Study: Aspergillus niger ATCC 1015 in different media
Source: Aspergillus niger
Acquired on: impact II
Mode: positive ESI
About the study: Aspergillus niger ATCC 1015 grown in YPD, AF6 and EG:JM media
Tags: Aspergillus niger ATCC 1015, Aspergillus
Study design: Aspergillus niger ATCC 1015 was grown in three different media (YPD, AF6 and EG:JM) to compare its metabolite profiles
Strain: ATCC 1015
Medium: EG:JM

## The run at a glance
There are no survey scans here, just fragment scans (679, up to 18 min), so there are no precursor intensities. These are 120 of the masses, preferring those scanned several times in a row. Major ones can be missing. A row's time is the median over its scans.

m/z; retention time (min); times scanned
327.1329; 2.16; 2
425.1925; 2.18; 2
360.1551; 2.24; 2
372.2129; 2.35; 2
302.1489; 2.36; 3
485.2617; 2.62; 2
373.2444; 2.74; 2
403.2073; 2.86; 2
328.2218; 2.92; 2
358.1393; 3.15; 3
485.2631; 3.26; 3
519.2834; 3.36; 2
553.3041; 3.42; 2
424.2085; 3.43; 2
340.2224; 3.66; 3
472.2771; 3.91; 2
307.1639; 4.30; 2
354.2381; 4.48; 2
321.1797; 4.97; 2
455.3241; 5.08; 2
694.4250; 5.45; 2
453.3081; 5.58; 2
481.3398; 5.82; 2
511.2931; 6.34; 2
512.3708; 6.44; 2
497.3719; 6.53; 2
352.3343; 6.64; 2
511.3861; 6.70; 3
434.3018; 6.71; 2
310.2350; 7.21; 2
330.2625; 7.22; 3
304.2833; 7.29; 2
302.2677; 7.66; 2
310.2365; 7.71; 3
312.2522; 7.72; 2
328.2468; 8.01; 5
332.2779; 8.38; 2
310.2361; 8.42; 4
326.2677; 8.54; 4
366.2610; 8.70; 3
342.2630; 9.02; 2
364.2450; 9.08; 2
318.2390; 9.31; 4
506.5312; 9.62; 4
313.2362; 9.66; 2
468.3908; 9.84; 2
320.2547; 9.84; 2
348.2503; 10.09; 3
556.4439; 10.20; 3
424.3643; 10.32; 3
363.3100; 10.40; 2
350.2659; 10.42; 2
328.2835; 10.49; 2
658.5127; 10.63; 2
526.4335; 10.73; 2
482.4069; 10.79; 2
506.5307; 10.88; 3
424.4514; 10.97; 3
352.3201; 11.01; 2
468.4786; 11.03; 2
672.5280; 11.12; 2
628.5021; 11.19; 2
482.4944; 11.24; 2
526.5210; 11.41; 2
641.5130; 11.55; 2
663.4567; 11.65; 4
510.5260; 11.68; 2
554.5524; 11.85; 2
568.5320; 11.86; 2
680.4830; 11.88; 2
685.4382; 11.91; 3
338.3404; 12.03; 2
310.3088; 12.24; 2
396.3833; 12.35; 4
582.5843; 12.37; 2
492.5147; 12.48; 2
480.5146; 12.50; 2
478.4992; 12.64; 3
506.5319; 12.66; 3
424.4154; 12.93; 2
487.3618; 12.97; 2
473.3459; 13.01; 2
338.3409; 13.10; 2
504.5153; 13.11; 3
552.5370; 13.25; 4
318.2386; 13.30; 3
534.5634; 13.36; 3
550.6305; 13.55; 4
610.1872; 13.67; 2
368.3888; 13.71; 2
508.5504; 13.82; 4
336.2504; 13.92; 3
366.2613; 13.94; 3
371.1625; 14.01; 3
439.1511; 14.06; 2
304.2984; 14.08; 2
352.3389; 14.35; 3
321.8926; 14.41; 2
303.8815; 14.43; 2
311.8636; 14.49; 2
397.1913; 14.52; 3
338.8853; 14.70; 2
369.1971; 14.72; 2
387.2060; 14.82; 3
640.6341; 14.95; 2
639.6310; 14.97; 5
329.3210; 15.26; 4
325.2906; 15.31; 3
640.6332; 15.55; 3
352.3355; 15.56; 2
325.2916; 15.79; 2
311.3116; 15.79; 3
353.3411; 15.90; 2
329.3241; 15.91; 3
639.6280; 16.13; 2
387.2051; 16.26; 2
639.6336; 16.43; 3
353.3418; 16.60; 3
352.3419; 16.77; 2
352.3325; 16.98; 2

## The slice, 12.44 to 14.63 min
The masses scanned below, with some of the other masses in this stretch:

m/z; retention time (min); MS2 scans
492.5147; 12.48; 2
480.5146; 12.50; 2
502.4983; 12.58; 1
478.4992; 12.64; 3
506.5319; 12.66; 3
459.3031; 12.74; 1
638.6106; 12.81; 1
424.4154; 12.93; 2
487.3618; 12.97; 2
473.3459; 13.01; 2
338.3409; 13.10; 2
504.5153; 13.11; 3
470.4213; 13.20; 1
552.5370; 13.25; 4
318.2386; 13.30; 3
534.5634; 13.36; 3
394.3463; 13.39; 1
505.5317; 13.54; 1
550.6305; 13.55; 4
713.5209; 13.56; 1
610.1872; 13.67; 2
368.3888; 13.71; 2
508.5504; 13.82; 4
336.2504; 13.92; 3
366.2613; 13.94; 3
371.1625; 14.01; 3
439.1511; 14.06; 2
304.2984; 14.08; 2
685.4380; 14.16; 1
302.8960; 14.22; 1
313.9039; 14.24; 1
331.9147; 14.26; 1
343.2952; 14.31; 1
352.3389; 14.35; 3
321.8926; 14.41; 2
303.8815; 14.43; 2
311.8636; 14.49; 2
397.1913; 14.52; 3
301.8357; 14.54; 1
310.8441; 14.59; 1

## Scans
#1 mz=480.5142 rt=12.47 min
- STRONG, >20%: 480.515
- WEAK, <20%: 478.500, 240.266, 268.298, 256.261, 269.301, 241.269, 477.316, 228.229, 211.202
Tentative composition C32H66NO+.

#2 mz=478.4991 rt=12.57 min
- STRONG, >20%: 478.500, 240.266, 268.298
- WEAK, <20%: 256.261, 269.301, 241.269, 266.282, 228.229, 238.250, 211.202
Tentative composition C32H64NO+.
Ranked candidates for C32H63NO [M+H]+:
- N-[(Z)-octadec-9-enyl]tetradecanamide, CCCCCCCCC=CCCCCCCCCNC(=O)CCCCCCCCCCCCC, p=0.17
- N-[(Z)-hexadec-9-enyl]hexadecanamide, CCCCCCC=CCCCCCCCCNC(=O)CCCCCCCCCCCCCCC, p=0.06
- none of these, p=0.77
Assigned peaks:
- m/z 478.500 precursor
- m/z 268.298 C18H38N+
- m/z 266.282 C18H36N+
- m/z 256.261 C16H34NO+
- m/z 240.266 C16H34N+

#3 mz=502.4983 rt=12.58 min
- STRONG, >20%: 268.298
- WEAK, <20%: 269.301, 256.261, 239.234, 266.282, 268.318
Tentative composition C32H65NNaO+. This ion alone may not settle the call.
Assigned peaks:
- m/z 268.298 C18H38N+
- m/z 266.282 C18H36N+
- m/z 256.261 C16H34NO+

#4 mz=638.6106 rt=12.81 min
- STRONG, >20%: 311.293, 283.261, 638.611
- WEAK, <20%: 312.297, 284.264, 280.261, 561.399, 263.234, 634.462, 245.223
Tentative composition C40H80NO4+.
Assigned peaks:
- m/z 638.611 precursor
- m/z 311.293 C20H39O2+
- m/z 283.261 C18H35O2+
- m/z 280.261 C18H34NO+
- m/z 263.234 C18H31O+

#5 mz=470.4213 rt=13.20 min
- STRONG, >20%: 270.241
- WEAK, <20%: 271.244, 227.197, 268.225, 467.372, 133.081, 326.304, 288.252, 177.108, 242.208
Ion C28H56NO4+, likely [M+H]+ of C28H55NO4; structure open. A better scan would help confirm this.
Ranked candidates for C28H55NO4 [M+H]+:
- 2-[dodecanoyl(2-hydroxyethyl)amino]ethyl dodecanoate, CCCCCCCCCCCC(=O)OCCN(CCO)C(=O)CCCCCCCCCCC, p=0.38
- 2-(2-dodecanoyloxyethylamino)ethyl dodecanoate, CCCCCCCCCCCC(=O)OCCNCCOC(=O)CCCCCCCCCCC, p=0.07
- none of these, p=0.55
Assigned peaks:
- m/z 326.304 C20H40NO2+ (C8H16O2 lost)
- m/z 288.252 C16H34NO3+ (C12H22O lost)
- m/z 270.241 C16H32NO2+
- m/z 268.225 C16H30NO2+

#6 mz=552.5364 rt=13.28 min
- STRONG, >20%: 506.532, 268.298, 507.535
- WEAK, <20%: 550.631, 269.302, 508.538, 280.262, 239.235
Ion C35H70NO3+, likely [M+H]+ of C35H69NO3; structure open.
Assigned peaks:
- m/z 506.532 C34H68NO+ (CH2O2 lost)
- m/z 268.298 C18H38N+

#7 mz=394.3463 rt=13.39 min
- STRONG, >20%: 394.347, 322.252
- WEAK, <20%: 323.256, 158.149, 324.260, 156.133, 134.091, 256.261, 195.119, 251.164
Tentatively DODPA, CC(C)(C)CC(C)(C)c1ccc(Nc2ccc(C(C)(C)CC(C)(C)C)cc2)cc1 or a related isomer (C28H43N, [M+H]+).
Ranked candidates for C28H43N [M+H]+:
- DODPA, CC(C)(C)CC(C)(C)c1ccc(Nc2ccc(C(C)(C)CC(C)(C)C)cc2)cc1, p=0.20
- none of these, p=0.80
Assigned peaks:
- m/z 394.347 precursor
- m/z 322.252 C23H32N+ (C5H12 lost)

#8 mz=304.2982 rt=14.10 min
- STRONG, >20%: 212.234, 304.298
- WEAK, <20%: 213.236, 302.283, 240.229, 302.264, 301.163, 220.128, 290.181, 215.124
Tentative composition C21H38N+. A better scan would help confirm this. Some main peaks are unassigned, so the spectrum may be mixed.

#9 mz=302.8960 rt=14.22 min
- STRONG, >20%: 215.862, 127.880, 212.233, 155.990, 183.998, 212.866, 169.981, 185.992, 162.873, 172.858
Reads as inorganic or metal-containing ion. A better scan would help confirm this.

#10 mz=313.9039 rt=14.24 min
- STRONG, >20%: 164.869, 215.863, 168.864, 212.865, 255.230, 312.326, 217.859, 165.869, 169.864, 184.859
Reads as inorganic or metal-containing ion.

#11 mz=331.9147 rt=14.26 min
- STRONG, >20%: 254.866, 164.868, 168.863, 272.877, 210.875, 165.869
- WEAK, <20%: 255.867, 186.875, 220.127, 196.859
Reads as inorganic or metal-containing ion.

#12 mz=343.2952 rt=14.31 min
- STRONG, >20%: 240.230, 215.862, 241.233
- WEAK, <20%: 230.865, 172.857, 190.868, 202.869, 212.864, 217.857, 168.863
Tentative composition C19H39N2O3+. Some main peaks are unassigned, so the spectrum may be mixed.

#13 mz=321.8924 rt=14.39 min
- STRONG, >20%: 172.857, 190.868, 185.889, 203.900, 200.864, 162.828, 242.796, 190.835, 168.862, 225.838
Reads as inorganic or metal-containing ion.

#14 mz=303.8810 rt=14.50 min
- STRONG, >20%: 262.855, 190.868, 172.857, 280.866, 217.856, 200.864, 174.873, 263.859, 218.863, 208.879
Reads as inorganic or metal-containing ion.

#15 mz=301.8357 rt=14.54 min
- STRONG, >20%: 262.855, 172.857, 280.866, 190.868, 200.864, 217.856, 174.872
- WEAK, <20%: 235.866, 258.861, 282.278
Reads as inorganic or metal-containing ion.

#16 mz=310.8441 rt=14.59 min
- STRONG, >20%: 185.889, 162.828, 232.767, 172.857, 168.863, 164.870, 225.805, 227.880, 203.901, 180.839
Reads as inorganic or metal-containing ion. A better scan would help confirm this.

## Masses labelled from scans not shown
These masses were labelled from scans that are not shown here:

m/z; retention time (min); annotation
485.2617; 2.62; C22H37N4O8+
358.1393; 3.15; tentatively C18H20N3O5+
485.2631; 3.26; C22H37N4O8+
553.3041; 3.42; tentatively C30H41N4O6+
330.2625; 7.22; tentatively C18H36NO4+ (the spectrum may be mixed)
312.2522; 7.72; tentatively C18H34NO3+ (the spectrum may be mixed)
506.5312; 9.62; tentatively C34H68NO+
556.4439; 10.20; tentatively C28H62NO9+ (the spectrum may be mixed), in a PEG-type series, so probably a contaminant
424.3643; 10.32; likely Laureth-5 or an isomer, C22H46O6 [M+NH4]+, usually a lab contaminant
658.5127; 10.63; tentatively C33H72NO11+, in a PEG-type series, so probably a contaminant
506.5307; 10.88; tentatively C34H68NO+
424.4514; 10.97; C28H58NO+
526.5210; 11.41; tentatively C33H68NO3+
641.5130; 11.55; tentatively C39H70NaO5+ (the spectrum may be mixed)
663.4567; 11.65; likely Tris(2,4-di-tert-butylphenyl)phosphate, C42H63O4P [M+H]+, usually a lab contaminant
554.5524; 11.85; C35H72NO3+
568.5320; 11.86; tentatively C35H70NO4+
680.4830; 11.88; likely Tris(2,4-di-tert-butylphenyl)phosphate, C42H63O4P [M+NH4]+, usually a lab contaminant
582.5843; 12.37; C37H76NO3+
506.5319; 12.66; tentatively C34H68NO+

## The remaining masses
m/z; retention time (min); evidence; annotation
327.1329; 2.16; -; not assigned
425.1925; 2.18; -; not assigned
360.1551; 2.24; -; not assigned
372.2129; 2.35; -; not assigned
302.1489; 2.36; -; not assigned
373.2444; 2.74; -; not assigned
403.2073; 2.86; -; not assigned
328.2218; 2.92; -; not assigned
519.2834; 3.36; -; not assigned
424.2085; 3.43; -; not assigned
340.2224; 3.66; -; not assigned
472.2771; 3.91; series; probably an ethoxylated polymer, one of a series with steps of C2H4O
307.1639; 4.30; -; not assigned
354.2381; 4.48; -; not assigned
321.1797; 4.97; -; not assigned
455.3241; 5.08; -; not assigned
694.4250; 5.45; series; probably an ethoxylated polymer, one of a series with steps of C2H4O
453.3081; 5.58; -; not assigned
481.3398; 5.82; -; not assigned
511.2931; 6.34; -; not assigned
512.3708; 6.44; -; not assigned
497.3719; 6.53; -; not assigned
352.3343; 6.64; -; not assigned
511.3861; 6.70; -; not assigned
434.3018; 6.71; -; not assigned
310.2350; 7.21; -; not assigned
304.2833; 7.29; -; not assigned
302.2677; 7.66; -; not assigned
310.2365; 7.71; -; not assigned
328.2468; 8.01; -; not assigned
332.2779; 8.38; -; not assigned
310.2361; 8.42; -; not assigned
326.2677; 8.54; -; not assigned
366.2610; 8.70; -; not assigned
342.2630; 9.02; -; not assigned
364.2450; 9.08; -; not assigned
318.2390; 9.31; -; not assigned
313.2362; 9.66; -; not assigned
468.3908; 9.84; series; probably an ethoxylated polymer, one of a series with steps of C2H4O
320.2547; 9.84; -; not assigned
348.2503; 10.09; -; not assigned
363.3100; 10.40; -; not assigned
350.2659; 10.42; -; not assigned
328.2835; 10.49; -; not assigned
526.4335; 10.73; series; probably an ethoxylated polymer, one of a series with steps of C2H4O
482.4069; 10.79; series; probably an ethoxylated polymer, one of a series with steps of C2H4O
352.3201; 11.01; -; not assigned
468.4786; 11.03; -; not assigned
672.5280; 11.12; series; probably an ethoxylated polymer, one of a series with steps of C2H4O
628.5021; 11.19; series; probably an ethoxylated polymer, one of a series with steps of C2H4O
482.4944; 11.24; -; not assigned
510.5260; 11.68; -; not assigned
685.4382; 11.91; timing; probably [M+Na]+ of the molecule that gives 680.4830 (likely Tris(2,4-di-tert-butylphenyl)phosphate), usually a lab contaminant
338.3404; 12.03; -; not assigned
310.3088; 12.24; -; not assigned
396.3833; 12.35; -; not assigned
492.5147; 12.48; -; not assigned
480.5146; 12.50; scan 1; tentatively C32H66NO+
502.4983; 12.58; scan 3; tentatively C32H65NNaO+
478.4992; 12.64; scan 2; tentatively C32H64NO+
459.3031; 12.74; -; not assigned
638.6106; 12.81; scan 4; tentatively C40H80NO4+
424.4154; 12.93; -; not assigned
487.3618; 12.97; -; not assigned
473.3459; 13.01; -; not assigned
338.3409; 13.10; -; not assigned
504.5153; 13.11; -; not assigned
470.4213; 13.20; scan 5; probably C28H55NO4 [M+H]+
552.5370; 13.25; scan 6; probably C35H69NO3 [M+H]+
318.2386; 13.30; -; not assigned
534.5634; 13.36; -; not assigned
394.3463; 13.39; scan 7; tentatively DODPA or an isomer, C28H43N [M+H]+, usually a lab contaminant
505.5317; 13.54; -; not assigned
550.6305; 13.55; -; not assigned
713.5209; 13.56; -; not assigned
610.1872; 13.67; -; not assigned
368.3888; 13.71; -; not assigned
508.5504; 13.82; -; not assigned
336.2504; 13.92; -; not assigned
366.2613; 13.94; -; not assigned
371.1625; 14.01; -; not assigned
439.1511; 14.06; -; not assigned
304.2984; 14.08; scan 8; tentatively C21H38N+ (the spectrum may be mixed)
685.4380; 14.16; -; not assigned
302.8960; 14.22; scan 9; probably an inorganic or metal-containing ion
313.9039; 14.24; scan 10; probably an inorganic or metal-containing ion
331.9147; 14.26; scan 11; probably an inorganic or metal-containing ion
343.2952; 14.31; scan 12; tentatively C19H39N2O3+ (the spectrum may be mixed)
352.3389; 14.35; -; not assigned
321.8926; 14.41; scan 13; probably an inorganic or metal-containing ion
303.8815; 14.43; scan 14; probably an inorganic or metal-containing ion
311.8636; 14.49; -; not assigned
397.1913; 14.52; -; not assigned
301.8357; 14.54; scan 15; probably an inorganic or metal-containing ion
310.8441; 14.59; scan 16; probably an inorganic or metal-containing ion
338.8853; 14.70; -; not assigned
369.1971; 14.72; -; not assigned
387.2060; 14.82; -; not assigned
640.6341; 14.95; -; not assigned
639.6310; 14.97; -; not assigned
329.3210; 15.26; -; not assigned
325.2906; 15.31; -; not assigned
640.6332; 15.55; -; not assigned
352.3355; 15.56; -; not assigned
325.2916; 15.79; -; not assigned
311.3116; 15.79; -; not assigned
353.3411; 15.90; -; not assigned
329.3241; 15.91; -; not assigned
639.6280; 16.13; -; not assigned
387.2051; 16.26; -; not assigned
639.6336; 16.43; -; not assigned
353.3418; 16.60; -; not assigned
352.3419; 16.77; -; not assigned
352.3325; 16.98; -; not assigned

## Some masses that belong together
- At 11.88 min, 2 masses probably come from one molecule, likely Tris(2,4-di-tert-butylphenyl)phosphate (C42H63O4P), usually a lab contaminant: 680.4830 [M+NH4]+ and 685.4382 [M+Na]+.